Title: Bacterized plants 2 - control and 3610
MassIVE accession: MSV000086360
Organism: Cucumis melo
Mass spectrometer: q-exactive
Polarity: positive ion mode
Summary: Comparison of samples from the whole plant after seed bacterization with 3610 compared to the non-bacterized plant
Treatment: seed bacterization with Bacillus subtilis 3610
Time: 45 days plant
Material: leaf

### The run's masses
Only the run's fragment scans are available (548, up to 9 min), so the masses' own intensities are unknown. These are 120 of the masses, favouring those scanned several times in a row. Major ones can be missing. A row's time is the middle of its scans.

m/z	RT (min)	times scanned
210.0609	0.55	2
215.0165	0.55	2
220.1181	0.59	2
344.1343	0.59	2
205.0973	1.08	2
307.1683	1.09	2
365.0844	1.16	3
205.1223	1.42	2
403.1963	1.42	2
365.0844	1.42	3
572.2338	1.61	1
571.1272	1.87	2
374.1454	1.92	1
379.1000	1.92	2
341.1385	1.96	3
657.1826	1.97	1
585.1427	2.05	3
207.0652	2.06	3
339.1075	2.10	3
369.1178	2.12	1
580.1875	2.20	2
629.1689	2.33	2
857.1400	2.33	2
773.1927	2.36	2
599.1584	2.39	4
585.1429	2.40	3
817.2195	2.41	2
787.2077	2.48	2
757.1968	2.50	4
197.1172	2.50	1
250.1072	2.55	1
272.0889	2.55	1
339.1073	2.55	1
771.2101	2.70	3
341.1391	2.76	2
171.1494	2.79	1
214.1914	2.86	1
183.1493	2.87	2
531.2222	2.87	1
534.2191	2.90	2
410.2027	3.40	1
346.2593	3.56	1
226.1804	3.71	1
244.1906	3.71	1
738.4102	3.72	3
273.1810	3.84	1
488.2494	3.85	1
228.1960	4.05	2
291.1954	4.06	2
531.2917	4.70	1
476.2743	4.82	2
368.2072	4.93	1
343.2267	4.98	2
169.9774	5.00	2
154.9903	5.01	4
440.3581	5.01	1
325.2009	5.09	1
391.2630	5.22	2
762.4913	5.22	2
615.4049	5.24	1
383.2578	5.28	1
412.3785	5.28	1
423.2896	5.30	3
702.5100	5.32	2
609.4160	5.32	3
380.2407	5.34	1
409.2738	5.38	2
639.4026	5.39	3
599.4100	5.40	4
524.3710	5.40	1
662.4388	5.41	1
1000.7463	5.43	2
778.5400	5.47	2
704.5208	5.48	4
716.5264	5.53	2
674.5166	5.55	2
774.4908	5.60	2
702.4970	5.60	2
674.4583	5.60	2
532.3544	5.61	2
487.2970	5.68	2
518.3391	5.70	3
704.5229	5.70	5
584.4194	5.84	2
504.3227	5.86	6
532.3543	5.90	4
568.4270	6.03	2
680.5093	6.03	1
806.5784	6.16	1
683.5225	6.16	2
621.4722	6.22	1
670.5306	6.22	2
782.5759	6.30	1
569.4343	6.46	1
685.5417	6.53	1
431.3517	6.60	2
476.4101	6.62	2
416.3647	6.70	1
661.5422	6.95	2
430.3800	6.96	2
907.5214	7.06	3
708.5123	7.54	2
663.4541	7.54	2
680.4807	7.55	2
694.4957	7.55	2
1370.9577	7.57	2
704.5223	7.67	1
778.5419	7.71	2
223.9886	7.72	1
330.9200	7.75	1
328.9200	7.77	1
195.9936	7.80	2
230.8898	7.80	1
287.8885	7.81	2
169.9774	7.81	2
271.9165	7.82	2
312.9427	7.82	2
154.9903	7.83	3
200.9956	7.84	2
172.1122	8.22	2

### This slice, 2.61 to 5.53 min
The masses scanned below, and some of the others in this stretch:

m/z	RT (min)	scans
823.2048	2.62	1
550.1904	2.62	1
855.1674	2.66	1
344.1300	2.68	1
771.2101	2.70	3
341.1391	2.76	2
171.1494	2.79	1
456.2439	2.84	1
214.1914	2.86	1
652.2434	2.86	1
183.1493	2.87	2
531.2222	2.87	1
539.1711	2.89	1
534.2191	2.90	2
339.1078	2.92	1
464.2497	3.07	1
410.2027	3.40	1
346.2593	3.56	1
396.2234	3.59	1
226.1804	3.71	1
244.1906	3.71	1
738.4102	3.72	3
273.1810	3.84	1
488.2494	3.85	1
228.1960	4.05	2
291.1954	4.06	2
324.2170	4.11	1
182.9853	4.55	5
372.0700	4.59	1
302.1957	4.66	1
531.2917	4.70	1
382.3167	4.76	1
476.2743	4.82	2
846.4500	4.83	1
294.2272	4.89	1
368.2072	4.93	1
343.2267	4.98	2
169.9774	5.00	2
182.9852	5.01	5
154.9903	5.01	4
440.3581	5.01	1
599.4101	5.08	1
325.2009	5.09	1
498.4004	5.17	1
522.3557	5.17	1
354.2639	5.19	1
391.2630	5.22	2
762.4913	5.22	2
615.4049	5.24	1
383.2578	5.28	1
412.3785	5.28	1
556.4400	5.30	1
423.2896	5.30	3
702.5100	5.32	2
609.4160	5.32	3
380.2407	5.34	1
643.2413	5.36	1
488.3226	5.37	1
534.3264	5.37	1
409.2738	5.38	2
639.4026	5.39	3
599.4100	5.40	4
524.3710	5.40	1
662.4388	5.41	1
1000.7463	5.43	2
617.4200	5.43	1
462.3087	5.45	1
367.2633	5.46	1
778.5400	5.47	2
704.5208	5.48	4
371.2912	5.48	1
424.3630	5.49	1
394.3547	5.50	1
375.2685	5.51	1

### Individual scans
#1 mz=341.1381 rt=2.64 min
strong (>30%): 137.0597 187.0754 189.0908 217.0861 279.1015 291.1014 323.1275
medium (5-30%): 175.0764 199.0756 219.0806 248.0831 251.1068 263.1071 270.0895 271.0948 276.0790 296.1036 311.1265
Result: The ion is C20H21O5+. Estimated probability 1.00.
Peak assignments: 323.1275 C20H19O4+ (loss of H2O); 296.1036 C18H16O4+•; 291.1014 C19H15O3+; 279.1015 C18H15O3+ (loss of C2H6O2); 270.0895 C16H14O4+•; 263.1071 C18H15O2+ (loss of C2H6O3); 251.1068 C17H15O2+ (loss of C3H6O3); 219.0806 C16H11O+; 217.0861 C13H13O3+; 199.0756 C13H11O2+; 189.0908 C12H13O2+; 187.0754 C12H11O2+; 137.0597 C8H9O2+

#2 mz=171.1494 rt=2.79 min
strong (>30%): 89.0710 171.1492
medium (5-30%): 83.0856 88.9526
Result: Ion C9H19N2O+, likely [M+H]+ of C9H18N2O; structure open. Estimated probability 0.94.
Peak assignments: 171.1492 C9H19N2O+ precursor; 89.0710 C3H9N2O+ (loss of C6H10); 83.0856 C6H11+ (loss of C3H8N2O)
Candidates for C9H18N2O [M+H]+, with the chance of each: 2-amino-N-cyclohexylpropanamide, CC(N)C(=O)NC1CCCCC1 8%; 2-(methylamino)-N-(1-methylcyclopentyl)acetamide, CNCC(=O)NC1(C)CCCC1 4%; 1-Cyclohexyl-3-ethylurea, CCNC(=O)NC1CCCCC1 4%; other 84%

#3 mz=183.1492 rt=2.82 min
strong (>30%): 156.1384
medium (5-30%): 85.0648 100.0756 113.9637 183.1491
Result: Ion C10H19N2O+, likely [M+H]+ of C10H18N2O; structure open. Estimated probability 0.95.
Peak assignments: 183.1491 C10H19N2O+ precursor; 156.1384 C9H18NO+ (loss of HCN); 100.0756 C5H10NO+ (loss of C5H9N); 85.0648 C5H9O+ (loss of C5H10N2)

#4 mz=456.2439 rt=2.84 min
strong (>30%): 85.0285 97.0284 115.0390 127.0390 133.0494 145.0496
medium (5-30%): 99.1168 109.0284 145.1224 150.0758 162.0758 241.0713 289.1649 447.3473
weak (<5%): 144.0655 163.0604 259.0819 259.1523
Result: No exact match. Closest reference: 3-Hexenylvicianoside, CCC=CCCOC1OC(COC2OCC(O)C(O)C2O)C(O)C(O)C1O ([M+NH4]+ 412.2177), shifted by +44.0262 (+C2H4O). Ion C19H38NO11+, neutral C19H34O11. The formula is firmer than the structure.
Peak assignments: 289.1649 C14H25O6+; 241.0713 C11H13O6+; 163.0604 C6H11O5+; 150.0758 C5H12NO4+; 145.1224 C8H17O2+; 145.0496 C6H9O4+; 133.0494 C5H9O4+; 127.0390 C6H7O3+; 115.0390 C5H7O3+; 109.0284 C6H5O2+; 97.0284 C5H5O2+; 85.0285 C4H5O2+

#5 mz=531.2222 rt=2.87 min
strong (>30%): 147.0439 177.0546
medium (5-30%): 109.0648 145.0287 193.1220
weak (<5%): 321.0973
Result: Ion formula probably C28H35O10+. Estimated probability 0.66.
Peak assignments: 321.0973 C16H17O7+; 193.1220 C12H17O2+; 177.0546 C10H9O3+; 147.0439 C9H7O2+; 145.0287 C9H5O2+; 109.0648 C7H9O+

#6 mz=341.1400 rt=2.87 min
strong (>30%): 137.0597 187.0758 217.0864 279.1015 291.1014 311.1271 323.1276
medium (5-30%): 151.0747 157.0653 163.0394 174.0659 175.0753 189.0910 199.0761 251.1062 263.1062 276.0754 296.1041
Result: Likely pinoresinol, COc1cc(C2OCC3C(c4ccc(O)c(OC)c4)OCC23)ccc1O (C20H22O6, [M+H-H2O]+). Estimated probability 0.71.
Peak assignments: 323.1276 C20H19O4+ (loss of H2O); 311.1271 C19H19O4+ (loss of CH2O); 296.1041 C18H16O4+•; 291.1014 C19H15O3+; 279.1015 C18H15O3+ (loss of C2H6O2); 263.1062 C18H15O2+ (loss of C2H6O3); 251.1062 C17H15O2+ (loss of C3H6O3); 217.0864 C13H13O3+; 199.0761 C13H11O2+; 189.0910 C12H13O2+; 187.0758 C12H11O2+; 175.0753 C11H11O2+; 163.0394 C9H7O3+; 157.0653 C11H9O+; 151.0747 C9H11O2+; 137.0597 C8H9O2+
Candidates for C20H22O6 [M+H-H2O]+, with the chance of each: pinoresinol, COc1cc(C2OCC3C(c4ccc(O)c(OC)c4)OCC23)ccc1O 71%; COc1cc(C2c3cc(O)c(OC)cc3CC3C(O)OCC23)ccc1O 8%; COc1cc(C2c3cc(O)c(OC)cc3C(O)C3COCC23)ccc1O 7%; other 14%

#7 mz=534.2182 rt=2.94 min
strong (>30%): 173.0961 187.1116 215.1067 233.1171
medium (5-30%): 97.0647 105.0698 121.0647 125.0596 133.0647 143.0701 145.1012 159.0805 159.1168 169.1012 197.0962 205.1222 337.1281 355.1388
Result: Ion C23H36NO13+, likely [M+NH4]+ of C23H32O13; structure open. Estimated probability 1.00.
Peak assignments: 355.1388 C17H23O8+; 337.1281 C17H21O7+; 233.1171 C14H17O3+; 215.1067 C14H15O2+; 205.1222 C13H17O2+; 197.0962 C14H13O+; 187.1116 C13H15O+; 173.0961 C12H13O+; 169.1012 C13H13+; 159.1168 C12H15+; 159.0805 C11H11O+; 145.1012 C11H13+; 143.0701 C7H11O3+; 133.0647 C9H9O+; 125.0596 C7H9O2+; 121.0647 C8H9O+; 105.0698 C8H9+; 97.0647 C6H9O+

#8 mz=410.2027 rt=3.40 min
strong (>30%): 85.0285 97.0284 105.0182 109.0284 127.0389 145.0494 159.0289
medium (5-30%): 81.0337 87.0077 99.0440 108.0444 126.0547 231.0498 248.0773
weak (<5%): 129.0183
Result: Ion C17H32NO10+, likely [M+NH4]+ of C17H28O10; structure open. Estimated probability 0.91.
Peak assignments: 248.0773 C9H14NO7+; 159.0289 C6H7O5+; 145.0494 C6H9O4+; 129.0183 C5H5O4+; 127.0389 C6H7O3+; 109.0284 C6H5O2+; 105.0182 C3H5O4+; 99.0440 C5H7O2+; 97.0284 C5H5O2+; 87.0077 C3H3O3+; 85.0285 C4H5O2+; 81.0337 C5H5O+
Candidates for C17H28O10 [M+NH4]+, with the chance of each: CCCCCCCC(=O)OC1OC(COC(=O)CC(=O)O)C(O)C(O)C1O (in silico) 19%; other 81%

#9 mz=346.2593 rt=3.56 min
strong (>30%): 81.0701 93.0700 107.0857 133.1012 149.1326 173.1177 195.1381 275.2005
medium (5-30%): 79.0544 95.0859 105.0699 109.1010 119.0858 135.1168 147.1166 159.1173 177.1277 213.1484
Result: Ion C18H36NO5+, likely [M+NH4]+ of C18H32O5; structure open. Estimated probability 0.98. Likely class: Fatty Acyls.
Peak assignments: 275.2005 C18H27O2+; 213.1484 C12H21O3+; 177.1277 C12H17O+; 173.1177 C9H17O3+; 159.1173 C12H15+; 149.1326 C11H17+; 147.1166 C11H15+; 135.1168 C10H15+; 133.1012 C10H13+; 119.0858 C9H11+; 109.1010 C8H13+; 107.0857 C8H11+; 105.0699 C8H9+; 95.0859 C7H11+; 93.0700 C7H9+; 81.0701 C6H9+; 79.0544 C6H7+

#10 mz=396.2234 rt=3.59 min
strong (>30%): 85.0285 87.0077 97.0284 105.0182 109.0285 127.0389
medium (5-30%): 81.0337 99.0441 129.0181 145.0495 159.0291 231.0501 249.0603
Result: Ion C17H34NO9+, likely [M+NH4]+ of C17H30O9; structure open. Estimated probability 1.00.
Peak assignments: 159.0291 C6H7O5+; 145.0495 C6H9O4+; 129.0181 C5H5O4+; 127.0389 C6H7O3+; 109.0285 C6H5O2+; 105.0182 C3H5O4+; 99.0441 C5H7O2+; 97.0284 C5H5O2+; 87.0077 C3H3O3+; 85.0285 C4H5O2+; 81.0337 C5H5O+
Candidates for C17H30O9 [M+NH4]+, with the chance of each: CCCCCCCCOC1OC(COC(=O)CC(=O)O)C(O)C(O)C1O (in silico) 17%; other 83%

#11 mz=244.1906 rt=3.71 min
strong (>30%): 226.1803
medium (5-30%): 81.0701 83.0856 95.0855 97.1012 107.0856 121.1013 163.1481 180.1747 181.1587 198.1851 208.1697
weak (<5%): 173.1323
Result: Ion C13H26NO3+, likely [M+H]+ of C13H25NO3; structure open. Estimated probability 0.99. Likely class: Fatty Acyls.
Peak assignments: 226.1803 C13H24NO2+ (loss of H2O); 208.1697 C13H22NO+ (loss of 2 H2O); 198.1851 C12H24NO+ (loss of CH2O2); 181.1587 C12H21O+ (loss of CH5NO2); 180.1747 C12H22N+ (loss of CH2O2 + H2O); 173.1323 C13H17+; 163.1481 C12H19+; 121.1013 C9H13+; 107.0856 C8H11+; 97.1012 C7H13+; 95.0855 C7H11+; 83.0856 C6H11+; 81.0701 C6H9+
Candidates for C13H25NO3 [M+H]+, with the chance of each: 13-amino-13-oxotridecanoic acid, NC(=O)CCCCCCCCCCCC(=O)O (in silico) 21%; other 79%

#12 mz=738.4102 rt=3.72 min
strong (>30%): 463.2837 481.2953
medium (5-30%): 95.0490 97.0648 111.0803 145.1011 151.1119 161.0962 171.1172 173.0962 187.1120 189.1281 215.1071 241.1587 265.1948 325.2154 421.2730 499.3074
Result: By mass alone: 171.1172 C13H15+, 151.1119 C10H15O+, 145.1011 C11H13+, 111.0803 C7H11O+, 97.0648 C6H9O+, 95.0490 C6H7O+.

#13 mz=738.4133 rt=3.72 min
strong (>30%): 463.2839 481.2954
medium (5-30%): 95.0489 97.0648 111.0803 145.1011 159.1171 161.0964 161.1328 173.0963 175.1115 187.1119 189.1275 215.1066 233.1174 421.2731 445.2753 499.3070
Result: By mass alone: 161.1328 C12H17+, 159.1171 C12H15+, 145.1011 C11H13+, 111.0803 C7H11O+, 97.0648 C6H9O+, 95.0489 C6H7O+. Tentative formulas, best first: C42H61NO8P+, score 0.11.

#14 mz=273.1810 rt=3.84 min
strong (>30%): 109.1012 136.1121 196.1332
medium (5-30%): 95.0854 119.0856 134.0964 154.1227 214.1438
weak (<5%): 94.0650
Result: Ion C13H25N2O4+, likely [M+NH4]+ of C13H21NO4; structure open. Estimated probability 0.97.
Peak assignments: 214.1438 C11H20NO3+ (loss of C2H5NO); 196.1332 C11H18NO2+ (loss of C2H7NO2); 154.1227 C9H16NO+; 136.1121 C9H14N+; 134.0964 C9H12N+; 119.0856 C9H11+; 109.1012 C8H13+; 95.0854 C7H11+; 94.0650 C6H8N+

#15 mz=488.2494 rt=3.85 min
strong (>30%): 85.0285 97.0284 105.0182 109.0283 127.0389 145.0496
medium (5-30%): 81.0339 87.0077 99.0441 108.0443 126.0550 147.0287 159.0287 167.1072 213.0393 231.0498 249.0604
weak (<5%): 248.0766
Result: Ion C23H38NO10+, likely [M+NH4]+ of C23H34O10; structure open. Estimated probability 0.90.
Peak assignments: 249.0604 C9H13O8+; 248.0766 C9H14NO7+; 231.0498 C9H11O7+; 213.0393 C9H9O6+; 167.1072 C10H15O2+; 159.0287 C6H7O5+; 147.0287 C5H7O5+; 145.0496 C6H9O4+; 127.0389 C6H7O3+; 109.0283 C6H5O2+; 105.0182 C3H5O4+; 99.0441 C5H7O2+; 97.0284 C5H5O2+; 87.0077 C3H3O3+; 85.0285 C4H5O2+; 81.0339 C5H5O+
Candidates for C23H34O10 [M+NH4]+, with the chance of each: CC(C)(C)c1cc(OC2OC(COC(=O)CC(=O)O)C(O)C(O)C2O)cc(C(C)(C)C)c1O (in silico) 10%; other 90%

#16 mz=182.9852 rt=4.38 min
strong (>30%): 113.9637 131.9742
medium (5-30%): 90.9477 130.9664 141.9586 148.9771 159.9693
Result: Likely inorganic or metal-containing ion. Estimated probability 0.80.

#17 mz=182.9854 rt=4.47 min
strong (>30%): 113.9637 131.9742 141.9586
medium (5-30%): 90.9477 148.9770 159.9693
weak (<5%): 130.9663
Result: Likely inorganic or metal-containing ion. Estimated probability 0.80.

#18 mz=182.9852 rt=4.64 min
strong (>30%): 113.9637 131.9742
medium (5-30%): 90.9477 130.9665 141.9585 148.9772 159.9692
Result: Likely inorganic or metal-containing ion. Estimated probability 0.80.

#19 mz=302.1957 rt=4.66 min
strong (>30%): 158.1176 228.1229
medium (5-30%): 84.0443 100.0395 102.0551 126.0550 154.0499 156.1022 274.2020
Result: Ion C15H28NO5+, likely [M+H]+ of C15H27NO5; structure open. Estimated probability 0.88.
Peak assignments: 274.2020 C14H28NO4+ (loss of CO); 228.1229 C11H18NO4+ (loss of C4H10O); 158.1176 C8H16NO2+; 156.1022 C8H14NO2+; 154.0499 C7H8NO3+; 126.0550 C6H8NO2+; 102.0551 C4H8NO2+; 100.0395 C4H6NO2+; 84.0443 C4H6NO+

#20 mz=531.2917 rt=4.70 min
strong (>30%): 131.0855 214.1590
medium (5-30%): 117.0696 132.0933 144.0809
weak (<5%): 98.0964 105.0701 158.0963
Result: Tentative formulas, best first: C25H43N2O10+, score 0.58. Under C25H43N2O10+: fragment formulas: 214.1590 C15H20N+, 158.0963 C11H12N+, 144.0809 C10H10N+, 131.0855 C10H11+, 117.0696 C9H9+, 105.0701 C8H9+, 98.0964 C6H12N+.

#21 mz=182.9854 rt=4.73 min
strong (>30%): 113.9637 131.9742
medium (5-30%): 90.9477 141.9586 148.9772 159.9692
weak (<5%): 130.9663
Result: Likely inorganic or metal-containing ion. Estimated probability 0.80.

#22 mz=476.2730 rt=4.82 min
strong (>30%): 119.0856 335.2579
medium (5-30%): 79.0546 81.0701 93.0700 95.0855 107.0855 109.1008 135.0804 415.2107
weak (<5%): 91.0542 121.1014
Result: By mass alone: 135.0804 C9H11O+, 119.0856 C9H11+, 109.1008 C8H13+, 107.0855 C8H11+, 95.0855 C7H11+, 93.0700 C7H9+, 81.0701 C6H9+, 79.0546 C6H7+.

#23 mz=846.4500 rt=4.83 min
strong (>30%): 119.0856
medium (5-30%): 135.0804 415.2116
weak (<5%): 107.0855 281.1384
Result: By mass alone: 135.0804 C9H11O+, 119.0856 C9H11+.

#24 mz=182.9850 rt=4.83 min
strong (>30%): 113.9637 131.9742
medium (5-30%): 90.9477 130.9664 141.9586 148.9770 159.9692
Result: Likely inorganic or metal-containing ion. Estimated probability 0.80.

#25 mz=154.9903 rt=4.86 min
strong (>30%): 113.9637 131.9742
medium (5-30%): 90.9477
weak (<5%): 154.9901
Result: Likely inorganic or metal-containing ion. Estimated probability 0.80.

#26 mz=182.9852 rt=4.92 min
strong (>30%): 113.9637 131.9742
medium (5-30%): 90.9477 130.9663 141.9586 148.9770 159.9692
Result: Likely inorganic or metal-containing ion. Estimated probability 0.80.

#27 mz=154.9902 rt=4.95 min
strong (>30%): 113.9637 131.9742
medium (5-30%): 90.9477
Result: Likely inorganic or metal-containing ion. Estimated probability 0.80.

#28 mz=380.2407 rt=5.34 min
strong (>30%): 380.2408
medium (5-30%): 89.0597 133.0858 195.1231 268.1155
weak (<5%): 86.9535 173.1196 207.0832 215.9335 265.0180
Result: Ion formula probably C19H35NNaO5+. Estimated probability 0.56.
Peak assignments: 380.2408 C19H35NNaO5+ precursor; 268.1155 C11H19NNaO5+; 195.1231 C8H19O5+; 173.1196 C12H15N+•

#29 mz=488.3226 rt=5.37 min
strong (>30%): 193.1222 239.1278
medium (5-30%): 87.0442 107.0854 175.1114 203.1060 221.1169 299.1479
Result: Tentative formulas, best first: C25H46NO8+, score 0.60. Under C25H46NO8+: fragment formulas: 299.1479 C15H23O6+, 239.1278 C13H19O4+, 221.1169 C13H17O3+, 203.1060 C13H15O2+, 193.1222 C12H17O2+, 175.1114 C12H15O+, 107.0854 C8H11+, 87.0442 C4H7O2+.

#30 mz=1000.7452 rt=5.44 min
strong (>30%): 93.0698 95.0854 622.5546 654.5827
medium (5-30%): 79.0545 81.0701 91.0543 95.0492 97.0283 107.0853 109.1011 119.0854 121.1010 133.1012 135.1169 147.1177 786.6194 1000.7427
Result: By mass alone: 135.1169 C10H15+, 133.1012 C10H13+, 121.1010 C9H13+, 119.0854 C9H11+, 109.1011 C8H13+, 107.0853 C8H11+, 97.0283 C5H5O2+, 95.0854 C7H11+, 95.0492 C6H7O+, 93.0698 C7H9+, 91.0543 C7H7+, 81.0701 C6H9+, 79.0545 C6H7+.

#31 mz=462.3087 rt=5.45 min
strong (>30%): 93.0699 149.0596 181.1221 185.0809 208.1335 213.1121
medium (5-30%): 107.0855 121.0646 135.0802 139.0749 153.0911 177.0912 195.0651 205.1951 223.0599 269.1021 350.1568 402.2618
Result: By mass alone: 153.0911 C9H13O2+, 135.0802 C9H11O+, 121.0646 C8H9O+, 107.0855 C8H11+, 93.0699 C7H9+.

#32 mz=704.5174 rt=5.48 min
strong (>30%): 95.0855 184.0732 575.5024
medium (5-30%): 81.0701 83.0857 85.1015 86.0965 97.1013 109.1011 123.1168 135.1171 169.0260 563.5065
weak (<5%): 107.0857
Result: By mass alone: 135.1171 C10H15+, 123.1168 C9H15+, 109.1011 C8H13+, 97.1013 C7H13+, 95.0855 C7H11+, 86.0965 C5H12N+, 85.1015 C6H13+, 83.0857 C6H11+, 81.0701 C6H9+.

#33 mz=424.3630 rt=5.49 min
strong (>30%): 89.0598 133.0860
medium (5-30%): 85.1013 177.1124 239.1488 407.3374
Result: Likely Laureth-5, CCCCCCCCCCCCOCCOCCOCCOCCOCCO or a close isomer (C22H46O6, [M+NH4]+). Estimated probability 0.81. Likely class: Organooxygen compounds.
Peak assignments: 407.3374 C22H47O6+ (loss of NH3); 239.1488 C10H23O6+; 85.1013 C6H13+

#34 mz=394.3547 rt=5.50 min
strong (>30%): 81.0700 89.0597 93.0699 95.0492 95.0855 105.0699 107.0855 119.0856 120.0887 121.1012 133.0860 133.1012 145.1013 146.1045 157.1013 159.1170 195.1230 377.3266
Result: By mass alone: 159.1170 C12H15+, 157.1013 C12H13+, 145.1013 C11H13+, 133.1012 C10H13+, 133.0860 C6H13O3+, 121.1012 C9H13+, 119.0856 C9H11+, 107.0855 C8H11+, 105.0699 C8H9+, 95.0855 C7H11+, 95.0492 C6H7O+, 93.0699 C7H9+, 89.0597 C4H9O2+, 81.0700 C6H9+.

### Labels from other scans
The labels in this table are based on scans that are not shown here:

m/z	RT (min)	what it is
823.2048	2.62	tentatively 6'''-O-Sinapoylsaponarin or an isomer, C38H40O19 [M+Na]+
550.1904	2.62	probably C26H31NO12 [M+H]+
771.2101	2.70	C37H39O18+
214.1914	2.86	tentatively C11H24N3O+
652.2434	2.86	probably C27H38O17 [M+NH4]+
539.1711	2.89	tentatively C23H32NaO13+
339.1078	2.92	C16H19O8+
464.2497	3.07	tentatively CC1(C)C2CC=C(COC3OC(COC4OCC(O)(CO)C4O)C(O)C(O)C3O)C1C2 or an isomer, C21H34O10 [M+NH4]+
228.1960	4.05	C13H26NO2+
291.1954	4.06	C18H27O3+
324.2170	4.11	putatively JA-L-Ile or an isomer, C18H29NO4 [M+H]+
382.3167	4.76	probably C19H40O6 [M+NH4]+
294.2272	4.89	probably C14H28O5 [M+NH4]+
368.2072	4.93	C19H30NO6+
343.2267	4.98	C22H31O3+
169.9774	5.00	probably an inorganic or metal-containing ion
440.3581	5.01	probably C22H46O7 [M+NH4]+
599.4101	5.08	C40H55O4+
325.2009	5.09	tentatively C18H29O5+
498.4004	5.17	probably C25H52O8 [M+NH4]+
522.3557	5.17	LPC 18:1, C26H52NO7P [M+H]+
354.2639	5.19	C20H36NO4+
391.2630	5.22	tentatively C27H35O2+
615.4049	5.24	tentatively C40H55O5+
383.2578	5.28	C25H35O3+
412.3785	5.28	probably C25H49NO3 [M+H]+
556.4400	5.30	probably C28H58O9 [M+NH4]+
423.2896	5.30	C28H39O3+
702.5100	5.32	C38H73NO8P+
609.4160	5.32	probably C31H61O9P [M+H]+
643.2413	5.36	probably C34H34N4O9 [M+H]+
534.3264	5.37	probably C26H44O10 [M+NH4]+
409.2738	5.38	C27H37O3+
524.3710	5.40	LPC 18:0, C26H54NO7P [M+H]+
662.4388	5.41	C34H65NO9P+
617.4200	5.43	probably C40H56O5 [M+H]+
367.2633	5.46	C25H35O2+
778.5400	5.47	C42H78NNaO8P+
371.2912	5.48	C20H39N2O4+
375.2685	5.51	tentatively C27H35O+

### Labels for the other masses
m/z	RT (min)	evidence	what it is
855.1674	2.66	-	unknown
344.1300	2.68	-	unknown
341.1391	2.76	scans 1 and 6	likely pinoresinol, C20H22O6 [M+H-H2O]+
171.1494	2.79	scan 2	probably C9H18N2O [M+H]+
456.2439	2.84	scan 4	probably C19H34O11 [M+NH4]+
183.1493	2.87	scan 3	probably C10H18N2O [M+H]+
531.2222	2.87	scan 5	tentatively C28H35O10+
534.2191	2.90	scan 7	probably C23H32O13 [M+NH4]+
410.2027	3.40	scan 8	probably C17H28O10 [M+NH4]+
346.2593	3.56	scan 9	probably C18H32O5 [M+NH4]+
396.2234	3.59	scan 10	probably C17H30O9 [M+NH4]+
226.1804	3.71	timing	probably [M+H-H2O]+ of the molecule that gives 244.1906 (C13H25NO3)
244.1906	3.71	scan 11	probably C13H25NO3 [M+H]+
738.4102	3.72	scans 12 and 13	unknown
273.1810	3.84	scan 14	probably C13H21NO4 [M+NH4]+
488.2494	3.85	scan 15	probably C23H34O10 [M+NH4]+
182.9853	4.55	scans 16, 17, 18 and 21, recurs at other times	probably an inorganic or metal-containing ion (perhaps background, or a peak's tail)
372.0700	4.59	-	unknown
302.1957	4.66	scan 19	probably C15H27NO5 [M+H]+
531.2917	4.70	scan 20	unknown
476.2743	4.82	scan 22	unknown
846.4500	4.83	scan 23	unknown
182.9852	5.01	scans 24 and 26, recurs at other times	probably an inorganic or metal-containing ion (perhaps background, or a peak's tail)
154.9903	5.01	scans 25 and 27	probably an inorganic or metal-containing ion
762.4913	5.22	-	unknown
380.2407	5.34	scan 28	tentatively C19H35NNaO5+
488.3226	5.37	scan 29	unknown
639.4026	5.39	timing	probably [M+Na]+ of the molecule that gives 617.4200 (C40H56O5)
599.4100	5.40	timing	probably [M+H-H2O]+ of the molecule that gives 617.4200 (C40H56O5)
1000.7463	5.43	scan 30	unknown
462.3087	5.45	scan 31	unknown
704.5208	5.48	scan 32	unknown
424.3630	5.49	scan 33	likely Laureth-5 or an isomer, C22H46O6 [M+NH4]+, usually a lab contaminant
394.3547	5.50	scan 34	unknown

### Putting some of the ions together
- At 3.71 min, 2 masses probably come from one molecule, C13H25NO3: 244.1906 [M+H]+ and 226.1804 [M+H-H2O]+.
- At 5.43 min, 3 masses probably come from one molecule, C40H56O5: 617.4200 [M+H]+, 639.4026 [M+Na]+ and 599.4100 [M+H-H2O]+.